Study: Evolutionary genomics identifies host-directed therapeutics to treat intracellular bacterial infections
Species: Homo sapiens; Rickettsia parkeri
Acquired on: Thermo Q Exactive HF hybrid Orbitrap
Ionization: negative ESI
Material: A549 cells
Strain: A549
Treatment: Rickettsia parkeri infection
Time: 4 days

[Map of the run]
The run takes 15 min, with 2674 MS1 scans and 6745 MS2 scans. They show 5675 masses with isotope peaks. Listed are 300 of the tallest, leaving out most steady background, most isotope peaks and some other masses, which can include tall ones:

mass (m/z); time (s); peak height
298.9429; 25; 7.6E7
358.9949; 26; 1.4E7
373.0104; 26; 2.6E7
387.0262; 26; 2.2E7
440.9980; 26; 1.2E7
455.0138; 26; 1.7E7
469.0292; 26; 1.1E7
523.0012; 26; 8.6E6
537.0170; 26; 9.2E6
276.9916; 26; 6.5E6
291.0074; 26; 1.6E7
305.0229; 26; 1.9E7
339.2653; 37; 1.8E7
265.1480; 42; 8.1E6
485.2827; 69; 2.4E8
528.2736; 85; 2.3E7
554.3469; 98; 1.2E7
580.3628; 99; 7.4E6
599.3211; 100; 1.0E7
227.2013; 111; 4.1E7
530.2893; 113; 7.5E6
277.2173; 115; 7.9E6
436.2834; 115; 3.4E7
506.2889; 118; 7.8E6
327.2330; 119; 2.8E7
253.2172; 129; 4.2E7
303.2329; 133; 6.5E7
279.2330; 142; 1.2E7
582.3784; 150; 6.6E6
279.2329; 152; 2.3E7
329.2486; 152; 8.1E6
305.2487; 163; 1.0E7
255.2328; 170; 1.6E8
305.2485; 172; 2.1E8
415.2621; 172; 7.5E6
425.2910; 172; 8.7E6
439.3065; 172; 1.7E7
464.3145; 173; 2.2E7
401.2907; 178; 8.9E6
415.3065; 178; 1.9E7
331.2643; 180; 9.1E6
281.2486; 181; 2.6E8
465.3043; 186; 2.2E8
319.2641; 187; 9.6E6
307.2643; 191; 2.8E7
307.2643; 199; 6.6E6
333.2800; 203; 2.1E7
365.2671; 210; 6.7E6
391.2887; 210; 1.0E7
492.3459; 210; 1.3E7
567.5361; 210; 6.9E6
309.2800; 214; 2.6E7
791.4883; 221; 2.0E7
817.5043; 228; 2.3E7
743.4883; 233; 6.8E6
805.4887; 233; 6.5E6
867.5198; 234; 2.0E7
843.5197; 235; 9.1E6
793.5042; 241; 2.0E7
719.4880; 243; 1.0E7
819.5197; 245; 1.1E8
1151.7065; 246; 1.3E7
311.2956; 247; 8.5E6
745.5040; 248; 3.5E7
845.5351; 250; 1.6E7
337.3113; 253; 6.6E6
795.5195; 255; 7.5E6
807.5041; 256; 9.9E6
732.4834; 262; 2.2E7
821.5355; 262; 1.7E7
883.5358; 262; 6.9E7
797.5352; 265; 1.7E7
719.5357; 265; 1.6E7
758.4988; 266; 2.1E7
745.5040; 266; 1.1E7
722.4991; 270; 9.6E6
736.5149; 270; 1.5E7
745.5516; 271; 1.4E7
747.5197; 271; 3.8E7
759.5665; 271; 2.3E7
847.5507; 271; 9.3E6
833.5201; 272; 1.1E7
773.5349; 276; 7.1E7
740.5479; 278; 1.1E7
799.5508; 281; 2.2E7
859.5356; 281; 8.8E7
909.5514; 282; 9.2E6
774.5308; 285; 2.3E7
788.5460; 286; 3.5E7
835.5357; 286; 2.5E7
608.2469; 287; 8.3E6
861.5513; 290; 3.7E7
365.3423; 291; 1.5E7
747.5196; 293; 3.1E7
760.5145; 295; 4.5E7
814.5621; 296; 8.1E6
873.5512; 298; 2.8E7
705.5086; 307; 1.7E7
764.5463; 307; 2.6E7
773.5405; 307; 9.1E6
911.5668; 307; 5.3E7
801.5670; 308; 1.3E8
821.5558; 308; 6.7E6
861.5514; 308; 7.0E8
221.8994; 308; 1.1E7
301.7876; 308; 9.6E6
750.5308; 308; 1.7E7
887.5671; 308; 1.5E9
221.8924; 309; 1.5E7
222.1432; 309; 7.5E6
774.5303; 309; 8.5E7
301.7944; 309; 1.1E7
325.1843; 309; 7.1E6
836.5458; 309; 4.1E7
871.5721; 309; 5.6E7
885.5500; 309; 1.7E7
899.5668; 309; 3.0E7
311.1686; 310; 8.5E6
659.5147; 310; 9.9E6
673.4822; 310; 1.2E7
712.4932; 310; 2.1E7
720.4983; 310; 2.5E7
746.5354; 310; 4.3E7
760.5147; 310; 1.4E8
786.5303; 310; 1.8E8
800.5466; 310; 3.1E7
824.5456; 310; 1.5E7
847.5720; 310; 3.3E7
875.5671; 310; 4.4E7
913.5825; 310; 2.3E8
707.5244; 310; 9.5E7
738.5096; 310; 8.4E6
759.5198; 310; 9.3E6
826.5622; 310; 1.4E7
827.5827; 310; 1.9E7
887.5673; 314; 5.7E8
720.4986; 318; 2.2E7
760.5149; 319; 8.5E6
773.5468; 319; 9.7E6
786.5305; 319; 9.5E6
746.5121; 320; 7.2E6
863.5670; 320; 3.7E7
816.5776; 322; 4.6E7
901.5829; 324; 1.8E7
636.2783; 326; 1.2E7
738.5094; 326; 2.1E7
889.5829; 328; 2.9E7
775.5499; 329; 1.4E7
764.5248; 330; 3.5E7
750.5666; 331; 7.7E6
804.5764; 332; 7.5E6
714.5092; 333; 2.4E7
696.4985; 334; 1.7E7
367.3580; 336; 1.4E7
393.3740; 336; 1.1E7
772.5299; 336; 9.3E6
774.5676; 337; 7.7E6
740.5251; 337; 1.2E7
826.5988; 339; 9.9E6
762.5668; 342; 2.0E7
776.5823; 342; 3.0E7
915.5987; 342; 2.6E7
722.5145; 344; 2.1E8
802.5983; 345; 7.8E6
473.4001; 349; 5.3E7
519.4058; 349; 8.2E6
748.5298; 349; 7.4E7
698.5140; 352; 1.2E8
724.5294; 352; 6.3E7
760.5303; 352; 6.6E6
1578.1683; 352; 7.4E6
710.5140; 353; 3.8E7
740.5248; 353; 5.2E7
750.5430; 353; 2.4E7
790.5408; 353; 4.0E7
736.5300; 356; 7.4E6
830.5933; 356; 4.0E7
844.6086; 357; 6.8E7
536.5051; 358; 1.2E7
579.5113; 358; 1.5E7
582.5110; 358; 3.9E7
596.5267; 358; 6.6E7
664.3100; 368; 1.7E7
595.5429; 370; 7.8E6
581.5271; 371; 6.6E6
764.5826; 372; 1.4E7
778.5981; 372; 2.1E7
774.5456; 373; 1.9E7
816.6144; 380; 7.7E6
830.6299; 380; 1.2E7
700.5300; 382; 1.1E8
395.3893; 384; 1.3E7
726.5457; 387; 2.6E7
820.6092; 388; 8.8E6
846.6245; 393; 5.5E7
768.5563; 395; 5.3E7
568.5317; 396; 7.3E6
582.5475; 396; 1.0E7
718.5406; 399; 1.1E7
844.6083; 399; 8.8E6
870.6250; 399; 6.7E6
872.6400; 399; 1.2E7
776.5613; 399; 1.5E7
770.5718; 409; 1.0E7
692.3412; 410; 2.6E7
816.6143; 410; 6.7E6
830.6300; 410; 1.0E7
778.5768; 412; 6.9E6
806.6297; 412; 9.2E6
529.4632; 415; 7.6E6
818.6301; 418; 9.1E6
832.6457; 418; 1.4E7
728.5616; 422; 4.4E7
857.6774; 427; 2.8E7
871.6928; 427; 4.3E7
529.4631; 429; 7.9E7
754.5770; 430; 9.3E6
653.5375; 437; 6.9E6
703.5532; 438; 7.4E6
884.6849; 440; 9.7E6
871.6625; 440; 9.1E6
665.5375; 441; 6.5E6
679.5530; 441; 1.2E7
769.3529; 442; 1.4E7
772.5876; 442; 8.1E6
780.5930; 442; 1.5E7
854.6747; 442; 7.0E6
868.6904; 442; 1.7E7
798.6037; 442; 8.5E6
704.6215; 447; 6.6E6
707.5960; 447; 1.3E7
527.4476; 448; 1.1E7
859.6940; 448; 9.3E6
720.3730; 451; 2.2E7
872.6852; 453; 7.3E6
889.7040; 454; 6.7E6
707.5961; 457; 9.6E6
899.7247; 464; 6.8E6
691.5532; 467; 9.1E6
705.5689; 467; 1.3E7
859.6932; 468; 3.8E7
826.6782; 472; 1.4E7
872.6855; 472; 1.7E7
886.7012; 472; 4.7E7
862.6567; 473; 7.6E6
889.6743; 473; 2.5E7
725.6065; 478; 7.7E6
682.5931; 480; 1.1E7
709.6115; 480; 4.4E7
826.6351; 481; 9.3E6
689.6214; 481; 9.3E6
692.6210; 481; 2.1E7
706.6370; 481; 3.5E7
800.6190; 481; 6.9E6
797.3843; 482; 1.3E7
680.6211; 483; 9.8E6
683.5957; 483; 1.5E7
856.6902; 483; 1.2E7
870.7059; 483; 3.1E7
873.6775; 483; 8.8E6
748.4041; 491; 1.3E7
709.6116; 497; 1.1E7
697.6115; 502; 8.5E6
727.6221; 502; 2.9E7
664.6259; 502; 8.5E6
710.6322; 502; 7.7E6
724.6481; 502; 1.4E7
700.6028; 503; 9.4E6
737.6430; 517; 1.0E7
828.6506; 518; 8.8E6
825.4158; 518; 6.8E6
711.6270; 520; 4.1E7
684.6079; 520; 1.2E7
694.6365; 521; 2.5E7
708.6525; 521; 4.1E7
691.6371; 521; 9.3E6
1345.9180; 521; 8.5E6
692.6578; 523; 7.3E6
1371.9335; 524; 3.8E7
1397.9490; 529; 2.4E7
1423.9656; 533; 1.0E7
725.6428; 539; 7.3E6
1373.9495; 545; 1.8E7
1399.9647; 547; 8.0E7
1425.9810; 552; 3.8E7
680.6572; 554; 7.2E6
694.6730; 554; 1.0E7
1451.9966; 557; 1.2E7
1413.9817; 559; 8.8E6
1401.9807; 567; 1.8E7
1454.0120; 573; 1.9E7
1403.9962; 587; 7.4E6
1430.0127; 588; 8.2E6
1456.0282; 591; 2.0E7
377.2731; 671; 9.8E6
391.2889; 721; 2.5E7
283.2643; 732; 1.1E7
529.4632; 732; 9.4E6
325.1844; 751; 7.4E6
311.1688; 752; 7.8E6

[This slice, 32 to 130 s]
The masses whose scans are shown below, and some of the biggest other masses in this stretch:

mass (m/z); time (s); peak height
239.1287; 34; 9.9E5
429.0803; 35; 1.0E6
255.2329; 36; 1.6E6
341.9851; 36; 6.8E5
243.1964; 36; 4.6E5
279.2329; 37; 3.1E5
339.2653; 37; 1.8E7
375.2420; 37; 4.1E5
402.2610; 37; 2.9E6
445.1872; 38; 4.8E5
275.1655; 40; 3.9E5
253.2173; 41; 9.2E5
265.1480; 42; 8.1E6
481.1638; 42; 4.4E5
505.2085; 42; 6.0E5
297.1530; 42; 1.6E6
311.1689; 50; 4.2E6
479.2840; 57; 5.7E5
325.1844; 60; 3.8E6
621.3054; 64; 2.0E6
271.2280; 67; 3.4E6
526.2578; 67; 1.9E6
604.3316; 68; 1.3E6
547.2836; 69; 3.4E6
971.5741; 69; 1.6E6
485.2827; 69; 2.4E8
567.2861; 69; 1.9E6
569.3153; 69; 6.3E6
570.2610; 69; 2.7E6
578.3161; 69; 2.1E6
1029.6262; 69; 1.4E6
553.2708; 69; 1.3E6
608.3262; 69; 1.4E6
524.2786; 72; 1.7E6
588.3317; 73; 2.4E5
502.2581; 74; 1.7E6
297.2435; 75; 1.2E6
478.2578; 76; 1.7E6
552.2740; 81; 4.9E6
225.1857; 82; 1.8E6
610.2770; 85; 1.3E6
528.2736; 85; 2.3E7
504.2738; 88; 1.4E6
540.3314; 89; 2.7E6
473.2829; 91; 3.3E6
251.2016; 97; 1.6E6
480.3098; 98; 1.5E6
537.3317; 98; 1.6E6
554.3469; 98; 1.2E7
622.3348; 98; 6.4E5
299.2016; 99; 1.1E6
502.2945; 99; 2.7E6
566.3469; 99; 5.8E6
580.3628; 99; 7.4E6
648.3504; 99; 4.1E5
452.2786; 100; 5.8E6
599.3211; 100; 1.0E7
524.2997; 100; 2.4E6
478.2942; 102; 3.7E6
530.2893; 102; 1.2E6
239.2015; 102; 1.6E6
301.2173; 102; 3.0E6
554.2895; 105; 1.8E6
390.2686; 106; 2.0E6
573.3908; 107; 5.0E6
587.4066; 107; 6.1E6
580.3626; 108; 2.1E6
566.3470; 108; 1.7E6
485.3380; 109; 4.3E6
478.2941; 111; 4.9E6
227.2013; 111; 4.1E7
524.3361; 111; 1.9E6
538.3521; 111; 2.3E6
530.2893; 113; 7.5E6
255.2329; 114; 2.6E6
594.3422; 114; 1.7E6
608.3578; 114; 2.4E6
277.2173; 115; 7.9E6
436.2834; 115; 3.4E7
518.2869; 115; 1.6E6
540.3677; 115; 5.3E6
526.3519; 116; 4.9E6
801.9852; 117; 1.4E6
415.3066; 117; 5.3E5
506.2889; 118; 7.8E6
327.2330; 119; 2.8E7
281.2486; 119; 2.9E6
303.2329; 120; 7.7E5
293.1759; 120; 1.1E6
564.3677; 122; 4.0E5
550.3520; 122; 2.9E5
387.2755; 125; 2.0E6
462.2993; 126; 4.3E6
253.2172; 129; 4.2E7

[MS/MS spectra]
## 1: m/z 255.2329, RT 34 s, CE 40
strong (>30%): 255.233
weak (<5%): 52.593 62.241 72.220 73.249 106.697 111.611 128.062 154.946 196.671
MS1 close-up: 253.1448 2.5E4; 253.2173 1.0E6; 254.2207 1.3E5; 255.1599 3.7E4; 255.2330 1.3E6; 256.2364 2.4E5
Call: Best ion formula, uncertain: C16H31O2-. This scan alone may not settle the call.

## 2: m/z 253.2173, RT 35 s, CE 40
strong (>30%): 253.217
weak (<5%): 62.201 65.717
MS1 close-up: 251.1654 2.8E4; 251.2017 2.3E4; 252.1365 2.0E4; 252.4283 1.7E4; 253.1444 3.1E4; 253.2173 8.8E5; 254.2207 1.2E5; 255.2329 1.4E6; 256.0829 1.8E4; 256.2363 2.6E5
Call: Best ion formula, uncertain: C16H29O2-. This scan alone may not settle the call.

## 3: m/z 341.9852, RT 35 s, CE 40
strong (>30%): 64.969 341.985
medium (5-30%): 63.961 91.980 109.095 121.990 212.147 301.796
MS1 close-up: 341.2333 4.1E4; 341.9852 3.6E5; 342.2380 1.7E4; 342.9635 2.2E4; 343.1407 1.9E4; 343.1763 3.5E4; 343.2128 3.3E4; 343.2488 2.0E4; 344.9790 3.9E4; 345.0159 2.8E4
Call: Reads as inorganic or metal-containing ion.

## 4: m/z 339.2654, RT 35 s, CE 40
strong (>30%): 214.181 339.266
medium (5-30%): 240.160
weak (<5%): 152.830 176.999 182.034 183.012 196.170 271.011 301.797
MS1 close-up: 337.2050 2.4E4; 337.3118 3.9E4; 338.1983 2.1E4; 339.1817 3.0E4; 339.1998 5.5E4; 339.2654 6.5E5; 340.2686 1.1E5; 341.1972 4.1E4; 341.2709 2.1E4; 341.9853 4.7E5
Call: Likely CUDA (internal standard), O=C(O)CCCCCCCCCCCNC(=O)NC1CCCCC1 or a close isomer (C19H36N2O3, [M-H]-).
Peaks:
- 339.266 = precursor
- 240.160 = C13H22NO3- loss of C6H13N
- 214.181 = C12H24NO2- loss of C7H11NO

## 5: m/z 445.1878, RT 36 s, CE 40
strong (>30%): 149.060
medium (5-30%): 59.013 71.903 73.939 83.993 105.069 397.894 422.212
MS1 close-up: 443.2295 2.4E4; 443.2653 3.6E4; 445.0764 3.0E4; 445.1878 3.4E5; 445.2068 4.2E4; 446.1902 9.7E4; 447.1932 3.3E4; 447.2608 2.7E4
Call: The ion is C24H29O8-. This scan alone may not settle the call.
Peaks:
- 149.060 = C9H9O2-

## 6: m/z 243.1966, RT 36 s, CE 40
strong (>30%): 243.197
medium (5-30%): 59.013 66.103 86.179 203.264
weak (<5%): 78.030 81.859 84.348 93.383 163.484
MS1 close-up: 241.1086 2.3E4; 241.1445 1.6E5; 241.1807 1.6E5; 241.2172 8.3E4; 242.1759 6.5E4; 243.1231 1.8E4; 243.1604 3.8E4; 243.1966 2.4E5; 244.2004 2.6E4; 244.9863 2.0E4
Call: The ion is C14H27O3-. This scan alone may not settle the call.

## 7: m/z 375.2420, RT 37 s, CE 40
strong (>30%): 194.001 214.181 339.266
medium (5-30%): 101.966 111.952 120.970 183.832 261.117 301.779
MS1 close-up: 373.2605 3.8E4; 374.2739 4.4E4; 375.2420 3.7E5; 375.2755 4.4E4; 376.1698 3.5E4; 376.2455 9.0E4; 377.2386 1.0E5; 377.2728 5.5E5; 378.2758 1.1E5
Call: Appears at about the same time as scan 4, and the two masses fit one molecule, C19H36N2O3, as [M-H]- there and [M+Cl]- here. Tentatively CUDA (internal standard), O=C(O)CCCCCCCCCCCNC(=O)NC1CCCCC1 or a related isomer (C19H36N2O3, [M+Cl]-). This scan alone may not settle the call.
Peaks:
- 339.266 = C19H35N2O3- loss of HCl
- 214.181 = C12H24NO2- loss of C7H12ClNO
- 120.970 = C3H2ClO3-

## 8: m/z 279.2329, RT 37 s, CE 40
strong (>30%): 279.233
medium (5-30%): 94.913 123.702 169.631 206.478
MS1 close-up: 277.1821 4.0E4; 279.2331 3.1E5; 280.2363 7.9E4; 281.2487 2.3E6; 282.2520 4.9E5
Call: Best ion formula, uncertain: C18H31O2-. This scan alone may not settle the call.

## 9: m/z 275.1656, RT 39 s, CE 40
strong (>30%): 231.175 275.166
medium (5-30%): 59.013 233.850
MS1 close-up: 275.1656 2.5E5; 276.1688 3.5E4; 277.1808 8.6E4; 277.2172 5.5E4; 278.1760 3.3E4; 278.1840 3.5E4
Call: Likely formula C17H24O3 ([M-H]-, ion C17H23O3-).
Chance of each structure for C17H24O3 [M-H]-:
- 3,5-Di-tert-butyl-4-hydroxycinnamic acid, (E)-, CC(C)(C)c1cc(C=CC(=O)O)cc(C(C)(C)C)c1O, p=0.33
- something else, p=0.67
Peaks:
- 275.166 = precursor
- 231.175 = C16H23O- loss of CO2

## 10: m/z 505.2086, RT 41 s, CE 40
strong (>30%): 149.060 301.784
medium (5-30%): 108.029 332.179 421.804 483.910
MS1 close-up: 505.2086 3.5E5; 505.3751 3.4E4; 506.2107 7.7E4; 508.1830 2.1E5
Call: Best ion formula, uncertain: C26H33O10-. This scan alone may not settle the call.
Peaks:
- 149.060 = C9H9O2-

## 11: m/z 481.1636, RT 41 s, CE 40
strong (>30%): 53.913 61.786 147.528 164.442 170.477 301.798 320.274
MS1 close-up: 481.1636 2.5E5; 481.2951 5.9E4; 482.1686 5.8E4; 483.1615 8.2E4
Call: Best ion formula, uncertain: C24H30ClO8-. This ion alone may not settle the call. Much of the strong signal is not assigned to this ion.

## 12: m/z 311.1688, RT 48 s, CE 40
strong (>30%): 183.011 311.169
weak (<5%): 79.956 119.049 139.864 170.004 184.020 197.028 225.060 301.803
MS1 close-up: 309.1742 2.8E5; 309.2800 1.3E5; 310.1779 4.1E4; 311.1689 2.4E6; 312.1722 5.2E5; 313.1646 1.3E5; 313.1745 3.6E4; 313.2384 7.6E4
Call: Likely formula C17H28O3S ([M-H]-, ion C17H27O3S-). Class: Benzene and substituted derivatives.
Chance of each structure for C17H28O3S [M-H]-:
- 4-undecan-3-ylbenzenesulfonic acid, CCCCCCCCC(CC)c1ccc(S(=O)(=O)O)cc1, p=0.13
- 4-undecan-6-ylbenzenesulfonic acid, CCCCCC(CCCCC)c1ccc(S(=O)(=O)O)cc1, p=0.11
- C11-LAS, CCCCCCC(CCCC)c1ccc(S(=O)(=O)O)cc1, p=0.07
- 4-undecan-2-ylbenzenesulfonic acid, CCCCCCCCCC(C)c1ccc(S(=O)(=O)O)cc1, p=0.07
- something else, p=0.62
Peaks:
- 311.169 = precursor
- 183.011 = C8H7O3S- loss of C9H20

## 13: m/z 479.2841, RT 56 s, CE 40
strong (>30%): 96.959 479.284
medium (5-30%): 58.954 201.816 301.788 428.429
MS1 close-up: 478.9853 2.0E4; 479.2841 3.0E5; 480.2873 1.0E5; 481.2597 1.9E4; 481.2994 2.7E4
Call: Best ion formula, uncertain: C27H43O5S-.

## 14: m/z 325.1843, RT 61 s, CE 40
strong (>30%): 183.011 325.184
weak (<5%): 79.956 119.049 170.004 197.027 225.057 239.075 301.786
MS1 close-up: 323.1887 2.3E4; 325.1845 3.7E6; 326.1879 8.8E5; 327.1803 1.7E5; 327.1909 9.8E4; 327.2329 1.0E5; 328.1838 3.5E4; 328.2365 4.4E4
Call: Likely formula C18H30O3S ([M-H]-, ion C18H29O3S-). Class: Benzene and substituted derivatives.
Chance of each structure for C18H30O3S [M-H]-:
- 4-dodecan-6-ylbenzenesulfonic acid, CCCCCCC(CCCCC)c1ccc(S(=O)(=O)O)cc1, p=0.24
- 4-dodecan-3-ylbenzenesulfonic acid, CCCCCCCCCC(CC)c1ccc(S(=O)(=O)O)cc1, p=0.13
- 4-dodecan-5-ylbenzenesulfonic acid, CCCCCCCC(CCCC)c1ccc(S(=O)(=O)O)cc1, p=0.11
- Dodecylbenzenesulfonic acid, CCCCCCCCCCCCc1ccc(S(=O)(=O)O)cc1, p=0.05
- 4-dodecan-4-ylbenzenesulfonic acid, CCCCCCCCC(CCC)c1ccc(S(=O)(=O)O)cc1, p=0.04
- something else, p=0.43
Peaks:
- 325.184 = precursor
- 183.011 = C8H7O3S- loss of C10H22

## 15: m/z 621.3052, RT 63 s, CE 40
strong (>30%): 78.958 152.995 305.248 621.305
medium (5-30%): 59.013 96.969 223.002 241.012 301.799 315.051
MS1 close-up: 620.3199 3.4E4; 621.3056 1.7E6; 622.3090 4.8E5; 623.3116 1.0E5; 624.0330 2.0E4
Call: LPI 20:3, C29H51O12P, [M-H]-; lysophosphatidylinositol by its class-specific fragments. Double-bond position and branching are not determined.
Peaks:
- 621.305 = precursor
- 315.051 = C16H11O7-
- 305.248 = C20H33O2-
- 241.012 = C6H10O8P-
- 223.002 = C6H8O7P-
- 152.995 = C3H6O5P-
- 96.969 = H2O4P-

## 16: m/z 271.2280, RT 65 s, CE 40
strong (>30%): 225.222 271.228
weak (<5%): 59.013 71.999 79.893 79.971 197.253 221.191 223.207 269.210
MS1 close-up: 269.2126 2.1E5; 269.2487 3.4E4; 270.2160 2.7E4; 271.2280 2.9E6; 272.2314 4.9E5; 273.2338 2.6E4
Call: The ion is C16H31O3-. Class: Fatty Acyls.
Peaks:
- 271.228 = precursor
- 225.222 = C15H29O- loss of CH2O2
- 223.207 = C15H27O- loss of CH4O2

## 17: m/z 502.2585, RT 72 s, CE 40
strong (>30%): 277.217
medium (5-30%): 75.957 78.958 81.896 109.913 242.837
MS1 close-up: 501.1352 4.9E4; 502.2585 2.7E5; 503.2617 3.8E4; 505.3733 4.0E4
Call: Tentative formulas, best first: C24H41NO8P- 0.24. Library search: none.

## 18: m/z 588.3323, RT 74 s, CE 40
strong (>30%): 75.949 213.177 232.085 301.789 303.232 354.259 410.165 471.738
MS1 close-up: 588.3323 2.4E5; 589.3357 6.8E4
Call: Best ion formula, uncertain: C29H51NO9P-.

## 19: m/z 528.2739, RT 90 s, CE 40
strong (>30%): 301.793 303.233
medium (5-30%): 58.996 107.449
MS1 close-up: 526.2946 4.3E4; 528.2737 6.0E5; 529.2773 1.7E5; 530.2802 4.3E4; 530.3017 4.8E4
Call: Likely formula C26H44NO8P ([M-H]-, ion C26H43NO8P-). Class: Glycerophospholipids. This scan alone may not settle the call.
Chance of each structure for C26H44NO8P [M-H]-:
- CCCCCC=CCC=CCC=CCC=CCCCC(=O)OC(COC=O)COP(=O)(O)OCCN (in silico), p=0.09
- CCCCCC=CCC=CCC=CCC=CCCCC(=O)OCC(COP(=O)(O)OCCN)OC=O (in silico), p=0.04
- something else, p=0.87
Peaks:
- 303.233 = C20H31O2-

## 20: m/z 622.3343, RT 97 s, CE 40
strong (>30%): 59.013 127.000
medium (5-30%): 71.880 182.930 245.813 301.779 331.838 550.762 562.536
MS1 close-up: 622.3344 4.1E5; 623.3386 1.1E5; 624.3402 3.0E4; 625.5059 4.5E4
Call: Best ion formula, uncertain: C27H54NNaO11P-. This ion alone may not settle the call.

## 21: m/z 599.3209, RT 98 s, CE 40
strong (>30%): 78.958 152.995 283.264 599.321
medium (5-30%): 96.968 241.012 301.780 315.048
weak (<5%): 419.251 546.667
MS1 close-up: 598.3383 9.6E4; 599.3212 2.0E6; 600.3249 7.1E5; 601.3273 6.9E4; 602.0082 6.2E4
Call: Level 3: LPI 18:0 | C27H53O12P | [M-H]-.
Peaks:
- 599.321 = precursor
- 315.048 = C9H16O10P-
- 283.264 = C18H35O2-
- 241.012 = C6H10O8P-
- 152.995 = C3H6O5P-

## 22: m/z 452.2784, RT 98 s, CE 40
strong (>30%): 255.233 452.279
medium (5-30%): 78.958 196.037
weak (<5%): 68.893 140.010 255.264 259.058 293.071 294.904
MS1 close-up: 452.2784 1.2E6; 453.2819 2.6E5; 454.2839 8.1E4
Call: Fragments are those of a lysophosphatidylethanolamine. Mass fits LPE 16:0, C21H44NO7P, as [M-H]-.
Peaks:
- 452.279 = precursor
- 255.233 = C16H31O2- loss of C5H12NO5P
- 196.037 = C5H11NO5P-

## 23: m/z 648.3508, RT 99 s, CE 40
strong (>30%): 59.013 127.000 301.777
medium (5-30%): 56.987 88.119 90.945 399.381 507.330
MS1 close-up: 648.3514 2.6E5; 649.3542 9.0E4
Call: Best ion formula, uncertain: C29H56NNaO11P-. This ion alone may not settle the call.

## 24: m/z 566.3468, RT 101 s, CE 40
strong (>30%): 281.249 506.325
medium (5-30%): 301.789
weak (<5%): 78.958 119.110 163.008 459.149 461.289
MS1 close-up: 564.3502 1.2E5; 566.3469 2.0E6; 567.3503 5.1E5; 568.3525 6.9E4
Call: LPC 18:1, C26H52NO7P, [M+HCOO]-; lysophosphatidylcholine by its class-specific fragments.
Peaks:
- 506.325 = C25H49NO7P- loss of C2H4O2
- 281.249 = C18H33O2-

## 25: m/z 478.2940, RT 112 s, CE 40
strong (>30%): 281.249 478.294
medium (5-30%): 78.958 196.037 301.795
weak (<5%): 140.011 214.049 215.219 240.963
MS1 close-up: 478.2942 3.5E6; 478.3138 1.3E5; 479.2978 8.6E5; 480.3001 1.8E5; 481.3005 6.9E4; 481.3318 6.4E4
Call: [M-H]- of LPE 18:1, C23H46NO7P (rule-based lipid annotation).
Peaks:
- 478.294 = precursor
- 281.249 = C18H33O2- loss of C5H12NO5P
- 196.037 = C5H11NO5P-
- 140.011 = C2H7NO4P-

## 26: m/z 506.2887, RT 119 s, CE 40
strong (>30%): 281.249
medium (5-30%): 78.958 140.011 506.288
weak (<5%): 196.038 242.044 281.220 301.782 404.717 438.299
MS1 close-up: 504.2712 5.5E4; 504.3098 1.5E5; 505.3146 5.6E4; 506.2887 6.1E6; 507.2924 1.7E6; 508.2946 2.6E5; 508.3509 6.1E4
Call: Likely formula C24H46NO8P ([M-H]-, ion C24H45NO8P-). Class: Glycerophospholipids.
Chance of each structure for C24H46NO8P [M-H]-:
- CCCCCCCCC=CCCCCCCCC(=O)OCC(COP(=O)(O)OCCN)OC=O (in silico), p=0.15
- CCCCCCCCC=CCCCCCCCC(=O)OC(COC=O)COP(=O)(O)OCCN (in silico), p=0.08
- something else, p=0.77
Peaks:
- 506.288 = precursor
- 281.249 = C18H33O2-

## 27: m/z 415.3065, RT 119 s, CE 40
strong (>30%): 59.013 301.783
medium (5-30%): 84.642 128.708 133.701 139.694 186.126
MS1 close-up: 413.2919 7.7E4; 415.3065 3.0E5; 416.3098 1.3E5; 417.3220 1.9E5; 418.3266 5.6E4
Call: Best ion formula, uncertain: C23H43O6-. This scan alone may not settle the call.

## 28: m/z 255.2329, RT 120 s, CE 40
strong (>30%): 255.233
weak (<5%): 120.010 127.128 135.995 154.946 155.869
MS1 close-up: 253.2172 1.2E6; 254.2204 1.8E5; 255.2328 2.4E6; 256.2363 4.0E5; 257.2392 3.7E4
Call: Best ion formula, uncertain: C16H31O2-. This scan alone may not settle the call.

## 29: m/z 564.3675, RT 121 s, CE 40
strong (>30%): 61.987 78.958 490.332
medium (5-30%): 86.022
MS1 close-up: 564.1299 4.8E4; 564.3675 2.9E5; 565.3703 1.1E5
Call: Best ion formula, uncertain: C28H55NO8P-. This scan alone may not settle the call.

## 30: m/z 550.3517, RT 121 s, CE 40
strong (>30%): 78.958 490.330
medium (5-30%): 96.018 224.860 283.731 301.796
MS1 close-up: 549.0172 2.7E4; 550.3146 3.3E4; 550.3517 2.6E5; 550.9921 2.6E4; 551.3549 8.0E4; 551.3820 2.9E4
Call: Likely formula C26H52NO6P ([M+HCOO]-, ion C27H53NO8P-). Class: Glycerophospholipids.
Peaks:
- 490.330 = C25H49NO6P- loss of C2H4O2
- 78.958 = O3P-

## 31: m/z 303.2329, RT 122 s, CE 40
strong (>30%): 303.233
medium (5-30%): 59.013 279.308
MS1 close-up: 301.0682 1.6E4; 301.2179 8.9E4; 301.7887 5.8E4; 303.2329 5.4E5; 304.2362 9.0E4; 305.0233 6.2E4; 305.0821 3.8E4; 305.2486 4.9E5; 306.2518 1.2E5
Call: The ion is C20H31O2-. This scan alone may not settle the call.

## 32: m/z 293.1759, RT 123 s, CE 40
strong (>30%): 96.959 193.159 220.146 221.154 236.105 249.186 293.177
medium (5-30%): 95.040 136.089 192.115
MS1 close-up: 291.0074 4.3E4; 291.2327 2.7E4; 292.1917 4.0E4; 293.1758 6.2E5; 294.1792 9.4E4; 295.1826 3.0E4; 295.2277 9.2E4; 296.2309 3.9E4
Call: Neutral losses: CO2 to 249.186. Tentative formulas, best first: C17H25O4- 0.82. Under C17H25O4-: assigned product ions: 249.186 C16H25O2-, 221.154 C14H21O2-, 193.159 C13H21O-. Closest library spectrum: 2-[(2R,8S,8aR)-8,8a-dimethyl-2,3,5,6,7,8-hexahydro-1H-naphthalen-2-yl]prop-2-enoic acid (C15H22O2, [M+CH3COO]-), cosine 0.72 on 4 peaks; too weak to name it.

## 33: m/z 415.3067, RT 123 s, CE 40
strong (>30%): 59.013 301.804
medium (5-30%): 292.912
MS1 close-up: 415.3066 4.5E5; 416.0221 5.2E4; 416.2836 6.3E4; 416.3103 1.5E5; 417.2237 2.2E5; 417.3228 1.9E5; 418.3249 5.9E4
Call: Best ion formula, uncertain: C23H43O6-. This scan alone may not settle the call.

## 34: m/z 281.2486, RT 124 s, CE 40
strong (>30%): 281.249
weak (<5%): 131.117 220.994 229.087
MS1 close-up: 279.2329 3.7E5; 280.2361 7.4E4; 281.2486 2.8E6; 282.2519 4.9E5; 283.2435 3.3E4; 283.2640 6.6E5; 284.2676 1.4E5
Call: Best ion formula, uncertain: C18H33O2-. This scan alone may not settle the call.

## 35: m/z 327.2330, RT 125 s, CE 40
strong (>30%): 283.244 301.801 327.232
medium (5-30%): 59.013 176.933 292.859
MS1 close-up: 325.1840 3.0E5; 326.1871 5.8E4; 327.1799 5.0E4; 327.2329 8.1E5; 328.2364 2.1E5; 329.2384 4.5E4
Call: The ion is C22H31O2-. This scan alone may not settle the call.

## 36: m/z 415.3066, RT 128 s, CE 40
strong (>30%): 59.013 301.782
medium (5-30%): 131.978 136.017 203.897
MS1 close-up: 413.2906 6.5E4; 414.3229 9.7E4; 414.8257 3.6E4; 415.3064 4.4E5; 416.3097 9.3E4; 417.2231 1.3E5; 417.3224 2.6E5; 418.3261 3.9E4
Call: Best ion formula, uncertain: C23H43O6-. This scan alone may not settle the call.

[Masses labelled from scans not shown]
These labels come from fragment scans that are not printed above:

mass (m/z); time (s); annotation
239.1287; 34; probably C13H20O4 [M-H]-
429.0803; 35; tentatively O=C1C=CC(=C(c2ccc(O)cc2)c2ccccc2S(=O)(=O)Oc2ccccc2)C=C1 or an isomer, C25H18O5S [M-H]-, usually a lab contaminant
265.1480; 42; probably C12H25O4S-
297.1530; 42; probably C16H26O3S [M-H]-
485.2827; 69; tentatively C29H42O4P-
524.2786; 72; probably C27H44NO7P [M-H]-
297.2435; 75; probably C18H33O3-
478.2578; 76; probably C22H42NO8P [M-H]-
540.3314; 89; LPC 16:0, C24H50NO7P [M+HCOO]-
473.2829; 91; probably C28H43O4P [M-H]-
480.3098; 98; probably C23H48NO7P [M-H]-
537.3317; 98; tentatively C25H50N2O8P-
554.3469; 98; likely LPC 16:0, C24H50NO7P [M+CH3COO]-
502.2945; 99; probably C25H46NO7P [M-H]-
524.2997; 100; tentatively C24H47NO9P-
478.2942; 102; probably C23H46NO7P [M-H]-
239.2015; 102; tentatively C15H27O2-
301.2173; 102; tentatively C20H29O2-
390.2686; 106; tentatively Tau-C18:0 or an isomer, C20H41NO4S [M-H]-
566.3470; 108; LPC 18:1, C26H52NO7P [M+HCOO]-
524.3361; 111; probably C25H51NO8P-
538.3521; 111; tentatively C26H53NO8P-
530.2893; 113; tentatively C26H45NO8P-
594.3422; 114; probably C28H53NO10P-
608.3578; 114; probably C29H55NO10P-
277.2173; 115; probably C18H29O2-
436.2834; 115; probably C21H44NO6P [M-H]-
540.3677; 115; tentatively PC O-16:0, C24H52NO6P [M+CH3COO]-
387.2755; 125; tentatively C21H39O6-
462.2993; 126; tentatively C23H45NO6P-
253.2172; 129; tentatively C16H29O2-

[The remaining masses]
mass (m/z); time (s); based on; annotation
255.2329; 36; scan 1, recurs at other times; tentatively C16H31O2- (perhaps background, or a peak's tail)
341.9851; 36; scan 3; probably an inorganic or metal-containing ion
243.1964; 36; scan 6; probably C14H27O3-
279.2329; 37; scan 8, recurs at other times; tentatively C18H31O2- (perhaps background, or a peak's tail)
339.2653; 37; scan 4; likely CUDA (internal standard) or an isomer, C19H36N2O3 [M-H]-, often an added standard
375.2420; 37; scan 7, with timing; probably [M+Cl]- of the molecule that gives 339.2653 (likely CUDA (internal standard) or an isomer), often an added standard
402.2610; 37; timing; probably [M+NO3]- of the molecule that gives 339.2653 (likely CUDA (internal standard) or an isomer), often an added standard
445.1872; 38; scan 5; probably C24H29O8-
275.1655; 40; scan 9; probably C17H24O3 [M-H]-
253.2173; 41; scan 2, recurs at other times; tentatively C16H29O2- (perhaps background, or a peak's tail)
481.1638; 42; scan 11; tentatively C24H30ClO8- (the spectrum may be mixed)
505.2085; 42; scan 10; tentatively C26H33O10-
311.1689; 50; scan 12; probably C17H28O3S [M-H]-
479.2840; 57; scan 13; tentatively C27H43O5S-
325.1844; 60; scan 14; probably C18H30O3S [M-H]-
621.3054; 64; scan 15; LPI 20:3, C29H51O12P [M-H]-
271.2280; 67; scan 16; C16H31O3-
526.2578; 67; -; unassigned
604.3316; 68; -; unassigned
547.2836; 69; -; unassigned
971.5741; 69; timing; probably [2M-H]- of the molecule that gives 485.2827 (tentatively C29H43O4P)
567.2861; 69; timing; probably [M-H+CH3COONa]- of the molecule that gives 485.2827 (tentatively C29H43O4P)
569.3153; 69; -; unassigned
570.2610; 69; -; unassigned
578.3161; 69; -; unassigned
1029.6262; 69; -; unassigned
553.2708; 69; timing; probably [M-H+HCOONa]- of the molecule that gives 485.2827 (tentatively C29H43O4P)
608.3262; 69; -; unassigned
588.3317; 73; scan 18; tentatively C29H51NO9P-
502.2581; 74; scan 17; unassigned
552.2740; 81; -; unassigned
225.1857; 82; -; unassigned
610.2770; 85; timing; probably [M-H+CH3COONa]- of the molecule that gives 528.2736 (C26H44NO8P)
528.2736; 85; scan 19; probably C26H44NO8P [M-H]-
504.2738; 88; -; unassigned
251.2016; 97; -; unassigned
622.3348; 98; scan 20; tentatively C27H54NNaO11P-
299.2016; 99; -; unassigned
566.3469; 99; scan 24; LPC 18:1, C26H52NO7P [M+HCOO]-
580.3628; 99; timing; probably [M+CH3COO]- of the molecule that gives 566.3469 (LPC 18:1)
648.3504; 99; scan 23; tentatively C29H56NNaO11P-
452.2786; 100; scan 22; LPE 16:0, C21H44NO7P [M-H]-
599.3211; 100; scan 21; LPI 18:0, C27H53O12P [M-H]-
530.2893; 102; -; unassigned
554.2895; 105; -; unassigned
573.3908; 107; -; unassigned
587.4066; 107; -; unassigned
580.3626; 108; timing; probably [M+CH3COO]- of the molecule that gives 566.3470 (LPC 18:1)
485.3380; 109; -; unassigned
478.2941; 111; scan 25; LPE 18:1, C23H46NO7P [M-H]-
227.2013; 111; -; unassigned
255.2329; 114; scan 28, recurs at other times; tentatively C16H31O2- (perhaps background, or a peak's tail)
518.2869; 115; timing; probably [M-H+CH3COONa]- of the molecule that gives 436.2834 (C21H44NO6P)
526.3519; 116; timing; probably [M+HCOO]- of the molecule that gives 540.3677 (tentatively PC O-16:0)
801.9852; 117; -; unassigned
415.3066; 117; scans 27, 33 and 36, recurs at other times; tentatively C23H43O6- (perhaps background, or a peak's tail)
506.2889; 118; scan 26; probably C24H46NO8P [M-H]-
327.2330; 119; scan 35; probably C22H31O2-
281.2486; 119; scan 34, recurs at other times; tentatively C18H33O2- (perhaps background, or a peak's tail)
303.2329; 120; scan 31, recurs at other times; probably C20H31O2- (perhaps background, or a peak's tail)
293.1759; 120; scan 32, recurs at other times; unassigned (perhaps background, or a peak's tail)
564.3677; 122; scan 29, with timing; probably [M+CH3COO]- of the molecule that gives 550.3520 (C26H52NO6P)
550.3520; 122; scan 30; probably C26H52NO6P [M+HCOO]-

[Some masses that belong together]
- At 37 s, 3 masses probably come from one molecule, likely CUDA (internal standard) or an isomer (C19H36N2O3), often an added standard: 339.2653 [M-H]-, 375.2420 [M+Cl]- and 402.2610 [M+NO3]-.
- At 69 s, 4 masses probably come from one molecule, C29H43O4P: 485.2827 [M-H]-, 553.2708 [M-H+HCOONa]-, 567.2861 [M-H+CH3COONa]- and 971.5741 [2M-H]-.
- At 85 s, 2 masses probably come from one molecule, C26H44NO8P: 528.2736 [M-H]- and 610.2770 [M-H+CH3COONa]-.
- At 99 s, 2 masses probably come from one molecule, LPC 18:1 (C26H52NO7P): 566.3469 [M+HCOO]- and 580.3628 [M+CH3COO]-.
- At 108 s, 2 masses probably come from one molecule, LPC 18:1 (C26H52NO7P): 566.3470 [M+HCOO]- and 580.3626 [M+CH3COO]-.
- At 115 s, 2 masses probably come from one molecule, tentatively PC O-16:0 (C24H52NO6P): 540.3677 [M+CH3COO]- and 526.3519 [M+HCOO]-.
- At 115 s, 2 masses probably come from one molecule, C21H44NO6P: 436.2834 [M-H]- and 518.2869 [M-H+CH3COONa]-.
- At 122 s, 2 masses probably come from one molecule, C26H52NO6P: 550.3520 [M+HCOO]- and 564.3677 [M+CH3COO]-.